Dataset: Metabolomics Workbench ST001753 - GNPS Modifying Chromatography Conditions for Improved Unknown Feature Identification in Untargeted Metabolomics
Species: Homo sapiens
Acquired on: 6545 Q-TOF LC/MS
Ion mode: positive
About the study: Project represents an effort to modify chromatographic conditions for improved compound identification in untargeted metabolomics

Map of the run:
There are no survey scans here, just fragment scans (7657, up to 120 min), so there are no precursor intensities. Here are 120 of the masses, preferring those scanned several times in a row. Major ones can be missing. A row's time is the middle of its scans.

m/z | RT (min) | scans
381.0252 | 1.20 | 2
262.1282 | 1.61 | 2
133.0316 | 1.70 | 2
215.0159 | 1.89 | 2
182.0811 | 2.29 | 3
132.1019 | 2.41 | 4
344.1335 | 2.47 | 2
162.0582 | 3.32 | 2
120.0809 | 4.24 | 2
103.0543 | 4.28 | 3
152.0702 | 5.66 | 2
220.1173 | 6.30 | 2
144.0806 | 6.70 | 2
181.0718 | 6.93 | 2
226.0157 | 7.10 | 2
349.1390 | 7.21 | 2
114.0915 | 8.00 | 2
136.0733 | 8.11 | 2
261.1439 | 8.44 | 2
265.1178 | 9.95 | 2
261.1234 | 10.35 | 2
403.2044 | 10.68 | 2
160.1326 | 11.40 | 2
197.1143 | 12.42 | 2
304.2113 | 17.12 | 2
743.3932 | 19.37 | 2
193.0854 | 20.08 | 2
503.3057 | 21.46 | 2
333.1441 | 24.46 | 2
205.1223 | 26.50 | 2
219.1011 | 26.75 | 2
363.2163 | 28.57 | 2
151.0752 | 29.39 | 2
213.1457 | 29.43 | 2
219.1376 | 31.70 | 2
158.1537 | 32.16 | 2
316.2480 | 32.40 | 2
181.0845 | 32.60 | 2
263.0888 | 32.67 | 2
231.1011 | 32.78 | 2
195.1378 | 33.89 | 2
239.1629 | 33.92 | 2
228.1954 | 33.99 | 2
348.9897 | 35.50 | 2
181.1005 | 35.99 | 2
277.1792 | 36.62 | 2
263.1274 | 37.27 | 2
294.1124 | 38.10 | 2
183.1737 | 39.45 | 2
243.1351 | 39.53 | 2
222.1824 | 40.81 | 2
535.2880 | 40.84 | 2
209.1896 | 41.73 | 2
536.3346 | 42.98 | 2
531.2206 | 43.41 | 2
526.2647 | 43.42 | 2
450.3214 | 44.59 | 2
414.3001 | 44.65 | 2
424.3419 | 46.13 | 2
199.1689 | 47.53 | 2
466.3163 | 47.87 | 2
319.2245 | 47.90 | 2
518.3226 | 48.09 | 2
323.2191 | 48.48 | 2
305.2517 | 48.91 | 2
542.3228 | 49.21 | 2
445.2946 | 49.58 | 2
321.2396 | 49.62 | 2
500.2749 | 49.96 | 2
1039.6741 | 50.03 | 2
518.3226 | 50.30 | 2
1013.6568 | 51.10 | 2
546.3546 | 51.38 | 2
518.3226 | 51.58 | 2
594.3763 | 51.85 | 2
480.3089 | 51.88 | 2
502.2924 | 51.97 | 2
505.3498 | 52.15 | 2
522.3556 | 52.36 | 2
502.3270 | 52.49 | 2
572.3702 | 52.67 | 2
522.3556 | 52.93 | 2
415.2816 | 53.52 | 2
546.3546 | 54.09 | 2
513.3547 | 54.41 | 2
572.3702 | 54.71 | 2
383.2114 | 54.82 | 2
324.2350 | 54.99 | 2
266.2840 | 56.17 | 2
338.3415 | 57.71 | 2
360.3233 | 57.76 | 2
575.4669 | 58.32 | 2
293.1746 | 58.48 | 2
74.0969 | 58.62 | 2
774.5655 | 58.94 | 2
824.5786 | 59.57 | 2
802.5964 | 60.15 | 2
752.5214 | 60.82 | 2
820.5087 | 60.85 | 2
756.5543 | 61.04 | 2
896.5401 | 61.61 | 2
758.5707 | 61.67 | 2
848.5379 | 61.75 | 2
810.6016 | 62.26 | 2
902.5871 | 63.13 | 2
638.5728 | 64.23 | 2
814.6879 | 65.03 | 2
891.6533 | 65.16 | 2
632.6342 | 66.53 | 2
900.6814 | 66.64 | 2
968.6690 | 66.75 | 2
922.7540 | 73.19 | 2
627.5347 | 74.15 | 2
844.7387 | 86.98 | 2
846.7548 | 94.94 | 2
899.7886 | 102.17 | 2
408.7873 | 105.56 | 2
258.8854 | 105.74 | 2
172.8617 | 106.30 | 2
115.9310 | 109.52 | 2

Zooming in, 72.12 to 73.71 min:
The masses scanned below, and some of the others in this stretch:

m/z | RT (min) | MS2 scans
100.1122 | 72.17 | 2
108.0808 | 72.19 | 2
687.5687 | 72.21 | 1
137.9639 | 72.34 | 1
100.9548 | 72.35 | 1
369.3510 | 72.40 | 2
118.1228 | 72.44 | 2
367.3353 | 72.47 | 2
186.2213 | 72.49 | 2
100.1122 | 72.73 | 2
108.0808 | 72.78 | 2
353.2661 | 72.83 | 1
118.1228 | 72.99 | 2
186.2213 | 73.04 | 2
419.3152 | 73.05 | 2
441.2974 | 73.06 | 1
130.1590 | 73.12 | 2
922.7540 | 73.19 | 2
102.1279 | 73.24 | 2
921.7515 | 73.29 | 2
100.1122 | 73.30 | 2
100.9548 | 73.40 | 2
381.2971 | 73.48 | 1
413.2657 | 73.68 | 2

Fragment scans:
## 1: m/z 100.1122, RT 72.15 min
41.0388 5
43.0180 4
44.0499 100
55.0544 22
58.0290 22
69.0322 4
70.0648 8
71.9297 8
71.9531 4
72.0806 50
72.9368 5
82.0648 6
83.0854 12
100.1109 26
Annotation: Ion C6H14N+, likely [M+H]+ of C6H13N; structure open. Estimated probability 0.97.
Candidates for C6H13N [M+H]+, with the chance of each: 0.13 CC1CCCCN1 | 0.06 Cyclohexylamine, NC1CCCCC1 | 0.03 2,5-dimethylpyrrolidine, CC1CCC(C)N1 | 0.78 not listed
Fragment ions: 41.0388 C3H5+ (C3H9N lost) | 44.0499 C2H6N+ (C4H8 lost) | 55.0544 C4H7+ (C2H7N lost) | 70.0648 C4H8N+ (C2H6 lost) | 72.0806 C4H10N+ (C2H4 lost) | 83.0854 C6H11+ (NH3 lost) | 100.1109 C6H14N+ (precursor)

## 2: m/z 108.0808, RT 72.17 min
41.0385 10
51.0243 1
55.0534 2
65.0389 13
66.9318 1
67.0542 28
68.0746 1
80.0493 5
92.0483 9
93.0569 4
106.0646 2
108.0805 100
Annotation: Putatively 2,6-Dimethylpyridine (C7H9N, [M+H]+): Cc1cccc(C)n1.
Fragment ions: 41.0385 C3H5+ (C4H5N lost) | 65.0389 C5H5+ (C2H5N lost) | 67.0542 C5H7+ (C2H3N lost) | 80.0493 C5H6N+ (C2H4 lost) | 92.0483 C6H6N+ (CH4 lost) | 93.0569 C6H7N+• | 108.0805 C7H10N+ (precursor)

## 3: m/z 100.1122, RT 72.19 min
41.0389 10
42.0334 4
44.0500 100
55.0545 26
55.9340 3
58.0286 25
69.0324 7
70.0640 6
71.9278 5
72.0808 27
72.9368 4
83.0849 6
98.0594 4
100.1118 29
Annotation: Ion C6H14N+, likely [M+H]+ of C6H13N; structure open. Estimated probability 0.97.
Candidates for C6H13N [M+H]+, with the chance of each: 0.13 CC1CCCCN1 | 0.06 Cyclohexylamine, NC1CCCCC1 | 0.03 2,5-dimethylpyrrolidine, CC1CCC(C)N1 | 0.78 not listed
Fragment ions: 41.0389 C3H5+ (C3H9N lost) | 42.0334 C2H4N+ (C4H10 lost) | 44.0500 C2H6N+ (C4H8 lost) | 55.0545 C4H7+ (C2H7N lost) | 72.0808 C4H10N+ (C2H4 lost) | 83.0849 C6H11+ (NH3 lost) | 100.1118 C6H14N+ (precursor)

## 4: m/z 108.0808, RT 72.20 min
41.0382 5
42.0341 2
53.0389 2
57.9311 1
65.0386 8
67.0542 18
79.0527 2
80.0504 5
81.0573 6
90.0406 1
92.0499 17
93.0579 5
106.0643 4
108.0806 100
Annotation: Putatively 2,6-Dimethylpyridine (C7H9N, [M+H]+): c1(C)cccc(C)n1.
Fragment ions: 41.0382 C3H5+ (C4H5N lost) | 42.0341 C2H4N+ (C5H6 lost) | 65.0386 C5H5+ (C2H5N lost) | 67.0542 C5H7+ (C2H3N lost) | 92.0499 C6H6N+ (CH4 lost) | 93.0579 C6H7N+• | 108.0806 C7H10N+ (precursor)

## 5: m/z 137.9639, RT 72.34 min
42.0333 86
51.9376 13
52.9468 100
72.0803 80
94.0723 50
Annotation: Unassigned.

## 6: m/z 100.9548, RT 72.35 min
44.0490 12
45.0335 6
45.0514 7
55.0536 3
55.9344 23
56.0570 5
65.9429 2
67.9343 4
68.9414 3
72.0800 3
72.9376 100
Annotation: Mass differences fit CH3NO to 55.9344.

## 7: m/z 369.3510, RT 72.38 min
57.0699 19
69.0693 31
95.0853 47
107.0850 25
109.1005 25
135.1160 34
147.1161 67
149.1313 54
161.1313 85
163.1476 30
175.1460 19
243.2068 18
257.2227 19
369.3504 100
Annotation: Composition C27H45+; not identified further. Estimated probability 0.99.
Fragment ions: 57.0699 C4H9+ | 69.0693 C5H9+ | 95.0853 C7H11+ | 107.0850 C8H11+ | 109.1005 C8H13+ | 135.1160 C10H15+ | 147.1161 C11H15+ | 149.1313 C11H17+ | 161.1313 C12H17+ | 163.1476 C12H19+ | 369.3504 C27H45+ (precursor)

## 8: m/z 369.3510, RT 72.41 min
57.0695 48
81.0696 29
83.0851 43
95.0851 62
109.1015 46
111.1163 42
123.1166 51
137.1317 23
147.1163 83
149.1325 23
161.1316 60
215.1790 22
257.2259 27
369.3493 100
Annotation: Composition C27H45+; not identified further. Estimated probability 1.00.
Fragment ions: 57.0695 C4H9+ | 81.0696 C6H9+ | 83.0851 C6H11+ | 95.0851 C7H11+ | 109.1015 C8H13+ | 111.1163 C8H15+ | 123.1166 C9H15+ | 137.1317 C10H17+ | 147.1163 C11H15+ | 149.1325 C11H17+ | 161.1316 C12H17+ | 215.1790 C16H23+ | 257.2259 C19H29+ | 369.3493 C27H45+ (precursor)

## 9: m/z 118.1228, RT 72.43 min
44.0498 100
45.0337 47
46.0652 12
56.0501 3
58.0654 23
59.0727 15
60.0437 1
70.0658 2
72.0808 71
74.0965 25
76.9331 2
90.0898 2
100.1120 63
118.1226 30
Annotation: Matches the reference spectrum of N,N-Diethylethanolamine. Formula C6H15NO, ion [M+H]+, structure CCN(CC)CCO.
Fragment ions: 44.0498 C2H6N+ (C4H10O lost) | 45.0337 C2H5O+ (C4H11N lost) | 46.0652 C2H8N+ (C4H8O lost) | 56.0501 C3H6N+ | 58.0654 C3H8N+ (C3H8O lost) | 70.0658 C4H8N+ | 72.0808 C4H10N+ (C2H6O lost) | 74.0965 C4H12N+ (C2H4O lost) | 100.1120 C6H14N+ (H2O lost) | 118.1226 C6H16NO+ (precursor)

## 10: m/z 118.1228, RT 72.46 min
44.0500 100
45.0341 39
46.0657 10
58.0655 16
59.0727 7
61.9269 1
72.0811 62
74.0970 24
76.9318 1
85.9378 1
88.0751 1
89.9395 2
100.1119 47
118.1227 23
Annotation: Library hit: N,N-Diethylethanolamine; C6H15NO; [M+H]+; C(CO)N(CC)CC.
Fragment ions: 44.0500 C2H6N+ (C4H10O lost) | 45.0341 C2H5O+ (C4H11N lost) | 46.0657 C2H8N+ (C4H8O lost) | 58.0655 C3H8N+ (C3H8O lost) | 72.0811 C4H10N+ (C2H6O lost) | 74.0970 C4H12N+ (C2H4O lost) | 100.1119 C6H14N+ (H2O lost) | 118.1227 C6H16NO+ (precursor)

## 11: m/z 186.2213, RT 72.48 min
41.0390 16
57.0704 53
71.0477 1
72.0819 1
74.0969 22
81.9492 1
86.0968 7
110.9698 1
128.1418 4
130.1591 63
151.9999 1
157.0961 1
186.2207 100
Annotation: Composition C12H28N+; not identified further. Estimated probability 1.00.
Fragment ions: 41.0390 C3H5+ | 57.0704 C4H9+ | 74.0969 C4H12N+ | 86.0968 C5H12N+ | 130.1591 C8H20N+ (C4H8 lost) | 186.2207 C12H28N+ (precursor)

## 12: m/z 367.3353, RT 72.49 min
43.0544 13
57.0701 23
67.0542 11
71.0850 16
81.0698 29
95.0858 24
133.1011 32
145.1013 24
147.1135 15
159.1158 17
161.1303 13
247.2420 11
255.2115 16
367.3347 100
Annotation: Composition C27H43+; not identified further. Estimated probability 1.00.
Candidates, with the chance of each: 0.16 7alpha-Hydroxycholesterol, CC(C)CCCC(C)C1CCC2C3C(O)C=C4CC(O)CCC4(C)C3CCC12C as [M+H-2H2O]+ | 0.10 CC(C)CCCC(C)C1CCC2C3=CC=C4C=CCCC4(C)C3CCC21C as [M+H]+ | 0.08 4beta-hydroxy-cholesterol (LMST01010014), CC(C)CCCC(C)C1CCC2C3CC=C4C(O)C(O)CCC4(C)C3CCC12C as [M+H-2H2O]+ | 0.07 22R-hydroxycholesterol (LMST01010086), CC(C)CCC(O)C(C)C1CCC2C3CC=C4CC(O)CCC4(C)C3CCC12C as [M+H-2H2O]+ | 0.04 5Alpha-Cholestan-3Beta-Ol-6-One, CC(C)CCCC(C)C1CCC2C3CC(=O)C4CC(O)CCC4(C)C3CCC12C as [M+H-2H2O]+ | 0.55 not listed
Fragment ions: 43.0544 C3H7+ | 57.0701 C4H9+ | 67.0542 C5H7+ | 71.0850 C5H11+ | 81.0698 C6H9+ | 95.0858 C7H11+ | 133.1011 C10H13+ | 145.1013 C11H13+ | 159.1158 C12H15+ | 247.2420 C18H31+ | 255.2115 C19H27+ | 367.3347 C27H43+ (precursor)

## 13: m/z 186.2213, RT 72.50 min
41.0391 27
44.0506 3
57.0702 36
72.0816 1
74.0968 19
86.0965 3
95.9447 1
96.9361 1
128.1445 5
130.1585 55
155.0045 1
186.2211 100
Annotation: Composition C12H28N+; not identified further. Estimated probability 1.00.
Fragment ions: 41.0391 C3H5+ | 57.0702 C4H9+ | 74.0968 C4H12N+ | 86.0965 C5H12N+ | 130.1585 C8H20N+ (C4H8 lost) | 186.2211 C12H28N+ (precursor)

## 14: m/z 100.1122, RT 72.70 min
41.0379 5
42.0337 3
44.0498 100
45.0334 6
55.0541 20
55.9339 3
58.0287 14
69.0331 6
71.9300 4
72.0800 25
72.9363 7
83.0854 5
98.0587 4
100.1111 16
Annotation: Ion C6H14N+, likely [M+H]+ of C6H13N; structure open. Estimated probability 0.97.
Candidates for C6H13N [M+H]+, with the chance of each: 0.13 CC1CCCCN1 | 0.06 Cyclohexylamine, NC1CCCCC1 | 0.03 2,5-dimethylpyrrolidine, CC1CCC(C)N1 | 0.78 not listed
Fragment ions: 41.0379 C3H5+ (C3H9N lost) | 44.0498 C2H6N+ (C4H8 lost) | 55.0541 C4H7+ (C2H7N lost) | 72.0800 C4H10N+ (C2H4 lost) | 83.0854 C6H11+ (NH3 lost) | 100.1111 C6H14N+ (precursor)

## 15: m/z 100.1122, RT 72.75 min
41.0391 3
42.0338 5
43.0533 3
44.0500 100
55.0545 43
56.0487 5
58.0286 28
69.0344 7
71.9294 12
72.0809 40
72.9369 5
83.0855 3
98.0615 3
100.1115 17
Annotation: Ion C6H14N+, likely [M+H]+ of C6H13N; structure open. Estimated probability 0.97.
Candidates for C6H13N [M+H]+, with the chance of each: 0.13 CC1CCCCN1 | 0.06 Cyclohexylamine, NC1CCCCC1 | 0.03 2,5-dimethylpyrrolidine, CC1CCC(C)N1 | 0.78 not listed
Fragment ions: 42.0338 C2H4N+ (C4H10 lost) | 44.0500 C2H6N+ (C4H8 lost) | 55.0545 C4H7+ (C2H7N lost) | 56.0487 C3H6N+ (C3H8 lost) | 72.0809 C4H10N+ (C2H4 lost) | 100.1115 C6H14N+ (precursor)

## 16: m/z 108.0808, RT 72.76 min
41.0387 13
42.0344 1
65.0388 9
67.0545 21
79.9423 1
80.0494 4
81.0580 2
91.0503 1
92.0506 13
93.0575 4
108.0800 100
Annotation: 2,6-Dimethylpyridine, C7H9N, [M+H]+, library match (level 2). SMILES Cc1cccc(C)n1.
Fragment ions: 41.0387 C3H5+ (C4H5N lost) | 42.0344 C2H4N+ (C5H6 lost) | 65.0388 C5H5+ (C2H5N lost) | 67.0545 C5H7+ (C2H3N lost) | 80.0494 C5H6N+ (C2H4 lost) | 93.0575 C6H7N+• | 108.0800 C7H10N+ (precursor)

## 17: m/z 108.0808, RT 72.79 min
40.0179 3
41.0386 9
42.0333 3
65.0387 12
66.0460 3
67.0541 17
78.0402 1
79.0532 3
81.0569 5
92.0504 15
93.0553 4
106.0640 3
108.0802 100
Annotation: [M+H]+, C7H9N, Cc1cccc(C)n1, 2,6-Dimethylpyridine [level 2].
Fragment ions: 41.0386 C3H5+ (C4H5N lost) | 42.0333 C2H4N+ (C5H6 lost) | 65.0387 C5H5+ (C2H5N lost) | 67.0541 C5H7+ (C2H3N lost) | 79.0532 C6H7+ (CH3N lost) | 108.0802 C7H10N+ (precursor)

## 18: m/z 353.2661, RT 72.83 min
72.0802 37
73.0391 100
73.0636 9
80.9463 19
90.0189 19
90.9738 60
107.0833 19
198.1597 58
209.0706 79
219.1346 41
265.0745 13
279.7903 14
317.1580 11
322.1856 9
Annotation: Low-mass fragments fit 73.0391 C2H5N2O+, 72.0802 C4H10N+.

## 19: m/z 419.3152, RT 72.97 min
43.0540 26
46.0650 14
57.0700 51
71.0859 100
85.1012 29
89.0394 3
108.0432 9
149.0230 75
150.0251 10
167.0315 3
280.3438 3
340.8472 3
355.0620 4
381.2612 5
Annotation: Neutral formula C26H42O4 ([M+H]+); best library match Bis(3,5,5-trimethylhexyl) phthalate, SMILES O=C(OCCC(C)CC(C)(C)C)c1ccccc1C(=O)OCCC(C)CC(C)(C)C. Isomers are not excluded.
Fragment ions: 43.0540 C3H7+ | 57.0700 C4H9+ | 71.0859 C5H11+ | 85.1012 C6H13+ | 149.0230 C8H5O3+

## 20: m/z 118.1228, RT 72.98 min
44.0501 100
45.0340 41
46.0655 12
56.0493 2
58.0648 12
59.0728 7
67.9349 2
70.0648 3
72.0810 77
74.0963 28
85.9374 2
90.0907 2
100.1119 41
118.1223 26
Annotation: [M+H]+, C6H15NO, CCN(CC)CCO, N,N-Diethylethanolamine [level 2].
Fragment ions: 44.0501 C2H6N+ (C4H10O lost) | 45.0340 C2H5O+ (C4H11N lost) | 46.0655 C2H8N+ (C4H8O lost) | 56.0493 C3H6N+ | 58.0648 C3H8N+ (C3H8O lost) | 70.0648 C4H8N+ | 72.0810 C4H10N+ (C2H6O lost) | 74.0963 C4H12N+ (C2H4O lost) | 100.1119 C6H14N+ (H2O lost) | 118.1223 C6H16NO+ (precursor)

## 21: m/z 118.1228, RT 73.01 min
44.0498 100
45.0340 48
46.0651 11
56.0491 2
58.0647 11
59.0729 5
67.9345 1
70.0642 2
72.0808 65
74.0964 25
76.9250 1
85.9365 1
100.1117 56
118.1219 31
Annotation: [M+H]+, C6H15NO, CCN(CC)CCO, N,N-Diethylethanolamine [level 2].
Fragment ions: 44.0498 C2H6N+ (C4H10O lost) | 45.0340 C2H5O+ (C4H11N lost) | 46.0651 C2H8N+ (C4H8O lost) | 56.0491 C3H6N+ | 58.0647 C3H8N+ (C3H8O lost) | 70.0642 C4H8N+ | 72.0808 C4H10N+ (C2H6O lost) | 74.0964 C4H12N+ (C2H4O lost) | 100.1117 C6H14N+ (H2O lost) | 118.1219 C6H16NO+ (precursor)

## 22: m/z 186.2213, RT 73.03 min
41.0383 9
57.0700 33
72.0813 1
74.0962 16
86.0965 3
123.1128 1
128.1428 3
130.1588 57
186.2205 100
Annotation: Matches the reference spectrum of Tributylamine. Formula C12H27N, ion [M+H]+, structure CCCCN(CCCC)CCCC.
Fragment ions: 57.0700 C4H9+ | 72.0813 C4H10N+ | 74.0962 C4H12N+ | 86.0965 C5H12N+ | 128.1428 C8H18N+ (C4H10 lost) | 130.1588 C8H20N+ (C4H8 lost) | 186.2205 C12H28N+ (precursor)

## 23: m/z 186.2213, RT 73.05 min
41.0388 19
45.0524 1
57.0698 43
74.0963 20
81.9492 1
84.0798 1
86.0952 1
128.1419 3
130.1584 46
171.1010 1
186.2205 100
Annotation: Neutral formula C12H27N ([M+H]+); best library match Tributylamine, SMILES CCCCN(CCCC)CCCC.
Fragment ions: 57.0698 C4H9+ | 74.0963 C4H12N+ | 130.1584 C8H20N+ (C4H8 lost) | 186.2205 C12H28N+ (precursor)

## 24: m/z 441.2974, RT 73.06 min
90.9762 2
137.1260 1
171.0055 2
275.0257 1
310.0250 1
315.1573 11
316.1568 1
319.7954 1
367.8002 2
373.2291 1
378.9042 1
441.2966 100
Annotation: [M+Na]+ of C26H42O4; a weak lead is Diisononyl phthalate, CC(C)CCCCCCOC(=O)c1ccccc1C(=O)OCCCCCCC(C)C or something close to it. Another ion of the same compound would help confirm this. Estimated probability 0.54.
Fragment ions: 315.1573 C17H24NaO4+ | 441.2966 C26H42NaO4+ (precursor)

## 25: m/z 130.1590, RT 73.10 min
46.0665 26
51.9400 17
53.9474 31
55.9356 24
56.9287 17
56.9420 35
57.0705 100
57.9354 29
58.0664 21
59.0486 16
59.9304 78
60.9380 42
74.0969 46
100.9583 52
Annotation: Composition C8H20N+; not identified further. Much of the strong signal is not assigned to this ion.

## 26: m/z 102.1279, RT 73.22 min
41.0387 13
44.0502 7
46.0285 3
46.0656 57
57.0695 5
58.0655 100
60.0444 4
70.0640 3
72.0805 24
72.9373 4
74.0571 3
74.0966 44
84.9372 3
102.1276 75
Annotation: [M+H]+ of C6H15N; a weak lead is Triethylamine, CCN(CC)CC or something close to it. Estimated probability 0.50.
Candidates for C6H15N [M+H]+, with the chance of each: 0.48 Triethylamine, CCN(CC)CC | 0.52 not listed
Fragment ions: 41.0387 C3H5+ | 44.0502 C2H6N+ (C4H10 lost) | 46.0656 C2H8N+ (C4H8 lost) | 57.0695 C4H9+ (C2H7N lost) | 58.0655 C3H8N+ (C3H8 lost) | 72.0805 C4H10N+ (C2H6 lost) | 74.0966 C4H12N+ (C2H4 lost) | 102.1276 C6H16N+ (precursor)

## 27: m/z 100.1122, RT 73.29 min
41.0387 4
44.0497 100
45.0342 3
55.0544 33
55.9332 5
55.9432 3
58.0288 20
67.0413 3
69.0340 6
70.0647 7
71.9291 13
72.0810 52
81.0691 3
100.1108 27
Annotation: Ion C6H14N+, likely [M+H]+ of C6H13N; structure open. Estimated probability 0.97.
Candidates for C6H13N [M+H]+, with the chance of each: 0.13 CC1CCCCN1 | 0.06 Cyclohexylamine, NC1CCCCC1 | 0.03 2,5-dimethylpyrrolidine, CC1CCC(C)N1 | 0.78 not listed
Fragment ions: 44.0497 C2H6N+ (C4H8 lost) | 55.0544 C4H7+ (C2H7N lost) | 70.0647 C4H8N+ (C2H6 lost) | 72.0810 C4H10N+ (C2H4 lost) | 100.1108 C6H14N+ (precursor)

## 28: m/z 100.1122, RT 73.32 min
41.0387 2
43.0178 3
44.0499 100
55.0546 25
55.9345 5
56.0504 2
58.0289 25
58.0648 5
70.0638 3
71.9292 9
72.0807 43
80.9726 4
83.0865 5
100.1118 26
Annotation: Ion C6H14N+, likely [M+H]+ of C6H13N; structure open. Estimated probability 0.97.
Candidates for C6H13N [M+H]+, with the chance of each: 0.13 CC1CCCCN1 | 0.06 Cyclohexylamine, NC1CCCCC1 | 0.03 2,5-dimethylpyrrolidine, CC1CCC(C)N1 | 0.78 not listed
Fragment ions: 44.0499 C2H6N+ (C4H8 lost) | 55.0546 C4H7+ (C2H7N lost) | 58.0648 C3H8N+ (C3H6 lost) | 72.0807 C4H10N+ (C2H4 lost) | 100.1118 C6H14N+ (precursor)

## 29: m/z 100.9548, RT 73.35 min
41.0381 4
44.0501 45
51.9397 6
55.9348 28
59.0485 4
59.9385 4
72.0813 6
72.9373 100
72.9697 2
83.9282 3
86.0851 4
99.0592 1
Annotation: No confident match or formula.

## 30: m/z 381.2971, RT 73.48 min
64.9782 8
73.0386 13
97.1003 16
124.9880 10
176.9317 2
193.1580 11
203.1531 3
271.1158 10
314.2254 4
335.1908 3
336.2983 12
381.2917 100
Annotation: Low-mass fragments fit 97.1003 C7H13+, 73.0386 C2H5N2O+. Tentative formulas, best first: C19H37N6O2+, score 0.10.

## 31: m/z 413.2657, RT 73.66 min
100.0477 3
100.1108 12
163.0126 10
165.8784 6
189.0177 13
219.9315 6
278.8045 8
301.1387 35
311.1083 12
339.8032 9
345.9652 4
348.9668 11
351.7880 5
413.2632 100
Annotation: [M+Na]+ of C24H38O4; a weak lead is Diisooctyl phthalate, CC(C)CCCCCOC(=O)c1ccccc1C(=O)OCCCCCC(C)C or something close to it.

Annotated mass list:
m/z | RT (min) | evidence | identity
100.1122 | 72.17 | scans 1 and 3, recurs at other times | probably C6H13N [M+H]+ (perhaps background, or a peak's tail)
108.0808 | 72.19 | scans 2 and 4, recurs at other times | putatively 2,6-Dimethylpyridine, C7H9N [M+H]+, usually a lab contaminant (perhaps background, or a peak's tail)
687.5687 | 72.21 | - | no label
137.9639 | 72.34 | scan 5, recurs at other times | no label (perhaps background, or a peak's tail)
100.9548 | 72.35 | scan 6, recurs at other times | no label (perhaps background, or a peak's tail)
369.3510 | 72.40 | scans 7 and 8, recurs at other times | C27H45+ (perhaps background, or a peak's tail)
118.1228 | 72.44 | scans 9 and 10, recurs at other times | putatively N,N-Diethylethanolamine, C6H15NO [M+H]+, usually a lab contaminant (perhaps background, or a peak's tail)
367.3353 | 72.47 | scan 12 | C27H43+
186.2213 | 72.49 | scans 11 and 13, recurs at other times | C12H28N+ (perhaps background, or a peak's tail)
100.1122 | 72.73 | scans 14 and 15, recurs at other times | probably C6H13N [M+H]+ (perhaps background, or a peak's tail)
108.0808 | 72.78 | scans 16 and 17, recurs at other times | putatively 2,6-Dimethylpyridine, C7H9N [M+H]+, usually a lab contaminant (perhaps background, or a peak's tail)
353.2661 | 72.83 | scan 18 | no label
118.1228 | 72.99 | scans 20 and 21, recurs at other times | putatively N,N-Diethylethanolamine, C6H15NO [M+H]+, usually a lab contaminant (perhaps background, or a peak's tail)
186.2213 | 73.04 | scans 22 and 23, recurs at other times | putatively Tributylamine, C12H27N [M+H]+, usually a lab contaminant (perhaps background, or a peak's tail)
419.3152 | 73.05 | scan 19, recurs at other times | putatively Bis(3,5,5-trimethylhexyl) phthalate or an isomer, C26H42O4 [M+H]+, usually a lab contaminant (perhaps background, or a peak's tail)
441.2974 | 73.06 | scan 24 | tentatively Diisononyl phthalate or an isomer, C26H42O4 [M+Na]+, usually a lab contaminant
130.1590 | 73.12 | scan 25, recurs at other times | probably C8H20N+ (the spectrum may be mixed) (perhaps background, or a peak's tail)
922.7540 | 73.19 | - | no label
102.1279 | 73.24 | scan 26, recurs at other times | tentatively Triethylamine or an isomer, C6H15N [M+H]+, usually a lab contaminant (perhaps background, or a peak's tail)
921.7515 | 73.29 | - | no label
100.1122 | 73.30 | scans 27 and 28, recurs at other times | probably C6H13N [M+H]+ (perhaps background, or a peak's tail)
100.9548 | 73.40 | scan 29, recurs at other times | no label (perhaps background, or a peak's tail)
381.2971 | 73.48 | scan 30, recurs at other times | no label (perhaps background, or a peak's tail)
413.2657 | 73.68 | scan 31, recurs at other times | tentatively Diisooctyl phthalate or an isomer, C24H38O4 [M+Na]+, usually a lab contaminant (perhaps background, or a peak's tail)